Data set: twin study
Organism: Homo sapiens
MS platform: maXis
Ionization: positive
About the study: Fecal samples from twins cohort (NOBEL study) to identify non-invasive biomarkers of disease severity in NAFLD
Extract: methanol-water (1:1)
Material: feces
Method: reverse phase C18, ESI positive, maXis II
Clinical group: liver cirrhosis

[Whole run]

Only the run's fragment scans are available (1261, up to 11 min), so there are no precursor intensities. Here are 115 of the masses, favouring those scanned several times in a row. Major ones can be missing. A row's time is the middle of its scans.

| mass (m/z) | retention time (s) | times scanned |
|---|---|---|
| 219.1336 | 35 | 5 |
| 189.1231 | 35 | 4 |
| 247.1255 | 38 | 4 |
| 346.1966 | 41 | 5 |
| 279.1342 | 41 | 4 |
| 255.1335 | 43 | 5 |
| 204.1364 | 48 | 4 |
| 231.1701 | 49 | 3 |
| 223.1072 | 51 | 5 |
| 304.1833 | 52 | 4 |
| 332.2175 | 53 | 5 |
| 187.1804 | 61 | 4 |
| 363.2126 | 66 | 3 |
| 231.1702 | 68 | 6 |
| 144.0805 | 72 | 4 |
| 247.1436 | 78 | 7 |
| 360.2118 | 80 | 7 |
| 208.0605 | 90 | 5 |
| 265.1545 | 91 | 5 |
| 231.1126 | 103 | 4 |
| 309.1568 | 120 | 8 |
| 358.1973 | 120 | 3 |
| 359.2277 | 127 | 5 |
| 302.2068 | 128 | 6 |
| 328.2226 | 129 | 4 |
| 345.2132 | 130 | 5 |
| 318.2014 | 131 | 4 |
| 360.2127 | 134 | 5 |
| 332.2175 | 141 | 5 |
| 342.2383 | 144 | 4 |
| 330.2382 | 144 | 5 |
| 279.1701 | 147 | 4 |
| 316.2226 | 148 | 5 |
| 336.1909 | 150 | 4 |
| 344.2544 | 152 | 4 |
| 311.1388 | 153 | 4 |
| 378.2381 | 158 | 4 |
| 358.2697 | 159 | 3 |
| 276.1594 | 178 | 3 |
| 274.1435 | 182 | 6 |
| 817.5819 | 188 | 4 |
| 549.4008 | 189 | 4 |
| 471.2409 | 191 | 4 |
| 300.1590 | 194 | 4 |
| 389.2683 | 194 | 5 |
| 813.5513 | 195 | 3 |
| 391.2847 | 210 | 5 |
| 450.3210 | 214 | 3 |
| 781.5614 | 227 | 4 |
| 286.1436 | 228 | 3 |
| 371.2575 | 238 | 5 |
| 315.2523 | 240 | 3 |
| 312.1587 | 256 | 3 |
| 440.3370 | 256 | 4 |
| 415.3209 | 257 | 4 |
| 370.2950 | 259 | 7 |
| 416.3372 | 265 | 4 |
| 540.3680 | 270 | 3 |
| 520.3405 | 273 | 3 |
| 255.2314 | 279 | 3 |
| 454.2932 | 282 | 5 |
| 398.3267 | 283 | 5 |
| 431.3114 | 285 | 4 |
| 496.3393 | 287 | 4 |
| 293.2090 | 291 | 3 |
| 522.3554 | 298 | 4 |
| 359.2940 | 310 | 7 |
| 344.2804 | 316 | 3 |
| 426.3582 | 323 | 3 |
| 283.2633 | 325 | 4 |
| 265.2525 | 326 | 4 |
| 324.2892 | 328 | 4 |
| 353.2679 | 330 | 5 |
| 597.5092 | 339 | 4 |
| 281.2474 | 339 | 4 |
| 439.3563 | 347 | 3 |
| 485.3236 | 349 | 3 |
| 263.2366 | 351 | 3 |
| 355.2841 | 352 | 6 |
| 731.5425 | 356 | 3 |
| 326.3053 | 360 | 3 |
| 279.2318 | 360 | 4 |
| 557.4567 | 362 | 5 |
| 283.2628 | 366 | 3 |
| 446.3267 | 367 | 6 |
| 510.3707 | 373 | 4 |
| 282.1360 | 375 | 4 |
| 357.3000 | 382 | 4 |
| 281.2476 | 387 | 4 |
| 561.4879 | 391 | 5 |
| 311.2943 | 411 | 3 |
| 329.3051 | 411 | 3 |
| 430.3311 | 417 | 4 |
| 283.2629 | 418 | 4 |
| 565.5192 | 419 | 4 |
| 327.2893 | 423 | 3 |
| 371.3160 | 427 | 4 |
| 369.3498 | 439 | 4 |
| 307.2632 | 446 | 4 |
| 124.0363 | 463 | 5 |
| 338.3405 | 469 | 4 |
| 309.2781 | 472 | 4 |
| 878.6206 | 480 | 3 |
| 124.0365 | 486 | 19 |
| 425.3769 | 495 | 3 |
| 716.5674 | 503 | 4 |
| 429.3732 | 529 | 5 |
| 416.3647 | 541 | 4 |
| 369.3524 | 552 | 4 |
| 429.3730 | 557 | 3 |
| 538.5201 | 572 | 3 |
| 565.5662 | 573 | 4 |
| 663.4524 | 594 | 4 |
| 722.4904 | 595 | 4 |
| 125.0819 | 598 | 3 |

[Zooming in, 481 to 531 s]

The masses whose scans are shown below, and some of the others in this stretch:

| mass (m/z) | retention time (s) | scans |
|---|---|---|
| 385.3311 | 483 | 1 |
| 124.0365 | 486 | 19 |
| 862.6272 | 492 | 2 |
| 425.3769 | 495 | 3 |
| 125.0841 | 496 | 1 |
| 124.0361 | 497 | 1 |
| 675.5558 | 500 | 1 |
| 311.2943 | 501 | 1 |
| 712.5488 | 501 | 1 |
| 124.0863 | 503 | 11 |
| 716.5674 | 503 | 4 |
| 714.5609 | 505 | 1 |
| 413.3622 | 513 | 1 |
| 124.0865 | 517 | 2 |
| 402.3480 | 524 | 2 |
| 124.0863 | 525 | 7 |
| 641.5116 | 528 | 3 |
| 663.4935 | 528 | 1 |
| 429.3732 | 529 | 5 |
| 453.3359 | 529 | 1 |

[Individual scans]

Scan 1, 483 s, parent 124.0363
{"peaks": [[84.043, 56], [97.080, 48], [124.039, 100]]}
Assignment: Tentative composition C4H7NNaO2+. A better scan would help confirm this. Confidence 0.67.
Annotated peaks:
  m/z 84.043 C4H6NO+ loss of HNaO

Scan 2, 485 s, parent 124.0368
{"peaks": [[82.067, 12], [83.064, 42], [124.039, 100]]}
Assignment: Tentative composition C4H7NNaO2+. A better scan would help confirm this.

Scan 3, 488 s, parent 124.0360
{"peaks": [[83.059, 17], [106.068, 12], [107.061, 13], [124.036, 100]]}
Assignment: Tentative composition C4H7NNaO2+. A better scan would help confirm this.

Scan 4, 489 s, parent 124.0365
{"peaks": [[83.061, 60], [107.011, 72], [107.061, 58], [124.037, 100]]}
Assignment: Tentative composition C4H7NNaO2+.

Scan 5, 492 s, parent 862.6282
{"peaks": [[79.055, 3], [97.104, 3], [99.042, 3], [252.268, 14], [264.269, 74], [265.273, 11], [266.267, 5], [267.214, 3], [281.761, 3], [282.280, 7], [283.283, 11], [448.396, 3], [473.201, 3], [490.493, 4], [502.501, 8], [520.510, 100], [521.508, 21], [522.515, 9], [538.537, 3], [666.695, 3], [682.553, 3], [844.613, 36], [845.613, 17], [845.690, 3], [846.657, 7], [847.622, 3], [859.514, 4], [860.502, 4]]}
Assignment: Tentatively the lipid Hex2Cer 34:1;O2 (C46H87NO13, [M+H]+). Confidence 0.60.
Annotated peaks:
  m/z 252.268 C17H34N+
  m/z 264.269 C18H34N+
  m/z 282.280 C18H36NO+
  m/z 520.510 C34H66NO2+
  m/z 844.613 C46H86NO12+ loss of H2O

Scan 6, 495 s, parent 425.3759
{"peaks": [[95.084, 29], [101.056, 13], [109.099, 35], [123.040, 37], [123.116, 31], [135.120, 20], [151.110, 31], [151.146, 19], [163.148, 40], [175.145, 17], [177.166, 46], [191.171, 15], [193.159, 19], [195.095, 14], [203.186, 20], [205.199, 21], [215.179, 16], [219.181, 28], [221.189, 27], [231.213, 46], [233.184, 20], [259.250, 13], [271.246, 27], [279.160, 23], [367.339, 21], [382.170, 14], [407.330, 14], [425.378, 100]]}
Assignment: Tentative composition C30H49O+. A better scan would help confirm this. Much of the strong signal is not assigned to this ion.

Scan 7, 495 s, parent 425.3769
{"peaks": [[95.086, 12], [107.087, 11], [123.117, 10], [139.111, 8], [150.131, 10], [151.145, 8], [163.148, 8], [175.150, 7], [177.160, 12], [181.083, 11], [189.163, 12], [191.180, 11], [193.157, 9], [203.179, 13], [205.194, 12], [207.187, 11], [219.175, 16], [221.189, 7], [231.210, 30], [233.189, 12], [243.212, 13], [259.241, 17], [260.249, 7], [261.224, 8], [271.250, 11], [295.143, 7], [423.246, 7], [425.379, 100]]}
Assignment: By mass alone: 163.148 C12H19+, 123.117 C9H15+, 95.086 C7H11+. Formula: undetermined. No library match.

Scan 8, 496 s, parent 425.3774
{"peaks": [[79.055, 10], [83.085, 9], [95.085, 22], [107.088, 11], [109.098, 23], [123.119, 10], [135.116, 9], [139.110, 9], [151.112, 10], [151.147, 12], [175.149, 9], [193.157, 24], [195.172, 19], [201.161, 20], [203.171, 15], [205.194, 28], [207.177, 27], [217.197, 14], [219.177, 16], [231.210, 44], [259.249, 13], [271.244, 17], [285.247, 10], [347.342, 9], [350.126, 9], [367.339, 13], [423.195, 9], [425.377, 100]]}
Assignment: Tentative composition C30H49O+.

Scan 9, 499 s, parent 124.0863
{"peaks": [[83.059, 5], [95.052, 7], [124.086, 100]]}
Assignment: Tentative composition C6H10N3+. A better scan would help confirm this.

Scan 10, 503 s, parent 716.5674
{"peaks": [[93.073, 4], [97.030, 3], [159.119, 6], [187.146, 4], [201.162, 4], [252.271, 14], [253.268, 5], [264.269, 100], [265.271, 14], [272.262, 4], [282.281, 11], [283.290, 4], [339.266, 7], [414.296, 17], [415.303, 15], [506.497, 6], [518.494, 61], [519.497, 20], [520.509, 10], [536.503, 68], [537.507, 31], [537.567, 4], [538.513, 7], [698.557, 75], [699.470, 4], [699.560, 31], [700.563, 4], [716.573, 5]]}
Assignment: Likely formula C40H77NO9 ([M+H]+, ion C40H78NO9+). Confidence 0.96. Likely class: Sphingolipids.
Annotated peaks:
  m/z 264.269 C18H34N+
  m/z 339.266 C24H35O+
  m/z 415.303 C23H43O6+
  m/z 518.494 C34H64NO2+ loss of C6H14O7
  m/z 520.509 C34H66NO2+ loss of C6H12O7
  m/z 536.503 C34H66NO3+ loss of C6H12O6
  m/z 698.557 C40H76NO8+ loss of H2O
  m/z 716.573 C40H78NO9+ (precursor)

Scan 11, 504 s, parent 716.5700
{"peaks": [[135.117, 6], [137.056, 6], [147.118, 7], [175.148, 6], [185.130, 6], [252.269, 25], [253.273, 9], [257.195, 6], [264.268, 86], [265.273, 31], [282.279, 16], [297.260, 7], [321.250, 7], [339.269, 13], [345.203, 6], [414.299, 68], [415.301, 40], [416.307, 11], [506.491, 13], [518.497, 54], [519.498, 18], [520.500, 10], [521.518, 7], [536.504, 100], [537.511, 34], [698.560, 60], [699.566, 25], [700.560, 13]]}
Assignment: Likely formula C40H77NO9 ([M+H]+, ion C40H78NO9+). Confidence 0.97. Likely class: Sphingolipids.
Annotated peaks:
  m/z 135.117 C10H15+
  m/z 175.148 C13H19+
  m/z 252.269 C17H34N+
  m/z 264.268 C18H34N+
  m/z 282.279 C18H36NO+
  m/z 506.491 C33H64NO2+
  m/z 536.504 C34H66NO3+ loss of C6H12O6

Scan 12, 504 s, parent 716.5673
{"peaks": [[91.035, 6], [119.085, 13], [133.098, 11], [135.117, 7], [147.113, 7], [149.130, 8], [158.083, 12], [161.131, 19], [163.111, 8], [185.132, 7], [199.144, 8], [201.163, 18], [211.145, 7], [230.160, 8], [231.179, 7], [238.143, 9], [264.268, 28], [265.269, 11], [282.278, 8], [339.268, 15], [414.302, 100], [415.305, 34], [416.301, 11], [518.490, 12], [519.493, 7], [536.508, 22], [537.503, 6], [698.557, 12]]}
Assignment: Tentative composition C40H78NO9+.

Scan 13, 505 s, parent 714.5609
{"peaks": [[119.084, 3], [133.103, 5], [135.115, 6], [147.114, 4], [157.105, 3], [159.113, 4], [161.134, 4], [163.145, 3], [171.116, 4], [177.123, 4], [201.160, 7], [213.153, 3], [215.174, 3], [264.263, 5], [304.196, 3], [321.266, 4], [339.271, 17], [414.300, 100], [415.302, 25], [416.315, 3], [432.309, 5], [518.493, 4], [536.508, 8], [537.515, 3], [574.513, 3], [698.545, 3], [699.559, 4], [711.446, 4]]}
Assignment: Tentative composition C44H74NO6+. What was isolated is the M+2 isotope of that ion. Confidence 0.65.

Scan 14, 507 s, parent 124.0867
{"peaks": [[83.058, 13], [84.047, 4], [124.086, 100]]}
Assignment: The ion is C6H10N3+. A better scan would help confirm this.

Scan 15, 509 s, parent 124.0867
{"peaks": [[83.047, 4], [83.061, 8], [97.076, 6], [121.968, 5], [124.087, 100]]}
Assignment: The ion is C6H10N3+. Confidence 1.00.
Annotated peaks:
  m/z 83.061 C4H7N2+ loss of C2H3N
  m/z 97.076 C5H9N2+ loss of HCN
  m/z 124.087 C6H10N3+ (precursor)

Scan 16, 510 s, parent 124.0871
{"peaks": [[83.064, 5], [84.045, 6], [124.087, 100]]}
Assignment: The ion is C6H10N3+. A better scan would help confirm this.

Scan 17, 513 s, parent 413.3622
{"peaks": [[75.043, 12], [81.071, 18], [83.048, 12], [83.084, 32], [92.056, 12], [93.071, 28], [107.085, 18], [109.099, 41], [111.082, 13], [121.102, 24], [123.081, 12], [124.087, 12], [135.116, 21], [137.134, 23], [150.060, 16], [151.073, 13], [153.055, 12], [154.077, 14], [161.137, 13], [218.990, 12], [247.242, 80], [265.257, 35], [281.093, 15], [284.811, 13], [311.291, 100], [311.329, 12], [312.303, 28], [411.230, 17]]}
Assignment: The ion is C25H49O4+. A better scan would help confirm this. Much of the strong signal is not assigned to this ion.

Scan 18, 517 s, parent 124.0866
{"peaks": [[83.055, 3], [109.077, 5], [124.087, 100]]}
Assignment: Tentative composition C6H10N3+. A better scan would help confirm this.

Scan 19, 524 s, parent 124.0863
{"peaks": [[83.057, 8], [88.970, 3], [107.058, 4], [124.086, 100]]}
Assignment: Tentative composition C6H10N3+.

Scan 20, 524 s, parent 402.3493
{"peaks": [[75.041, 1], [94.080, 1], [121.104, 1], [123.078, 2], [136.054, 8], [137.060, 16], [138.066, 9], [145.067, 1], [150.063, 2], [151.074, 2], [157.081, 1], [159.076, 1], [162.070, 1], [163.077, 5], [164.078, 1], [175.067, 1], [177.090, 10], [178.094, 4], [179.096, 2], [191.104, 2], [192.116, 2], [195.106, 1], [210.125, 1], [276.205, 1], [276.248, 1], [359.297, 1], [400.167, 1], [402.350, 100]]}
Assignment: By mass alone: 159.076 C6H11N2O3+. Formula: undetermined. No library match.

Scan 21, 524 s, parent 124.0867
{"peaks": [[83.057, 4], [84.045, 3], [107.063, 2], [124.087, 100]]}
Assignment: The ion is C6H10N3+. A better scan would help confirm this.

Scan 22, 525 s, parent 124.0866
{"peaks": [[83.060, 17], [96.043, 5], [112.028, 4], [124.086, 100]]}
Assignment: The ion is C6H10N3+. Confidence 0.97.
Annotated peaks:
  m/z 83.060 C4H7N2+ loss of C2H3N
  m/z 124.086 C6H10N3+ (precursor)

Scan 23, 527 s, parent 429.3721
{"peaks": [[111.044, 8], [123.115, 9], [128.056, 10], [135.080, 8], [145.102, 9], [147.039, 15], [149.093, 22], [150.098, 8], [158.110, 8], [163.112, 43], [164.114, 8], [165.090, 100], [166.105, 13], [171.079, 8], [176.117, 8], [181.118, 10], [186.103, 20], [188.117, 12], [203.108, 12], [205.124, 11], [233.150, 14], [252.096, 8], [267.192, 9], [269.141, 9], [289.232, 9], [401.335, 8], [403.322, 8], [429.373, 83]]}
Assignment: The ion is C29H49O2+. Confidence 0.96.
Annotated peaks:
  m/z 111.044 C6H7O2+
  m/z 135.080 C9H11O+
  m/z 163.112 C11H15O+
  m/z 165.090 C10H13O2+
  m/z 186.103 C13H14O+•
  m/z 429.373 C29H49O2+ (precursor)

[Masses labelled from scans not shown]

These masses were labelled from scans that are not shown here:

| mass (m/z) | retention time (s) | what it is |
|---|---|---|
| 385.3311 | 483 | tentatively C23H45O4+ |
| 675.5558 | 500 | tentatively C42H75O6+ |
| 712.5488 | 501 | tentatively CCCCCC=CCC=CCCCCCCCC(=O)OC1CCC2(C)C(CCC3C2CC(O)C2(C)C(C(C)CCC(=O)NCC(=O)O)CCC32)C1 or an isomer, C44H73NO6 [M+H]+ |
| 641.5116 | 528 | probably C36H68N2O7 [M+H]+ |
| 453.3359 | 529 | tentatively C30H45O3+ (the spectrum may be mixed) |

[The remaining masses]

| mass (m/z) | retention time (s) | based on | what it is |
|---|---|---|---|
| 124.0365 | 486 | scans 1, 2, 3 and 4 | tentatively C4H7NNaO2+ |
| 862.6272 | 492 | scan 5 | tentatively Hex2Cer 34:1;O2, C46H87NO13 [M+H]+ |
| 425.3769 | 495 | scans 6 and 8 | tentatively C30H49O+ (the spectrum may be mixed) |
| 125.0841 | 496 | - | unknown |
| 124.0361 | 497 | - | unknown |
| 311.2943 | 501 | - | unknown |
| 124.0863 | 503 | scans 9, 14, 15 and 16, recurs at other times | tentatively C6H10N3+ (perhaps background, or a peak's tail) |
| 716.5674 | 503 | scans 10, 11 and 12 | probably C40H77NO9 [M+H]+ |
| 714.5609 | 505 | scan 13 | perhaps an isotope peak of C44H74NO6+ |
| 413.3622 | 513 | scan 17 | probably C25H49O4+ (the spectrum may be mixed) |
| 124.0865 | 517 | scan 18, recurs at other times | tentatively C6H10N3+ (perhaps background, or a peak's tail) |
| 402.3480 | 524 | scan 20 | unknown |
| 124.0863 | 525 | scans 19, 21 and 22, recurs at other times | tentatively C6H10N3+ (perhaps background, or a peak's tail) |
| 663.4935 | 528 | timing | probably [M+Na]+ of the molecule that gives 641.5116 (C36H68N2O7) |
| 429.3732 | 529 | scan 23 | C29H49O2+ |

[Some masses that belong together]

- At 528 s, 2 masses probably come from one molecule, C36H68N2O7: 641.5116 [M+H]+ and 663.4935 [M+Na]+.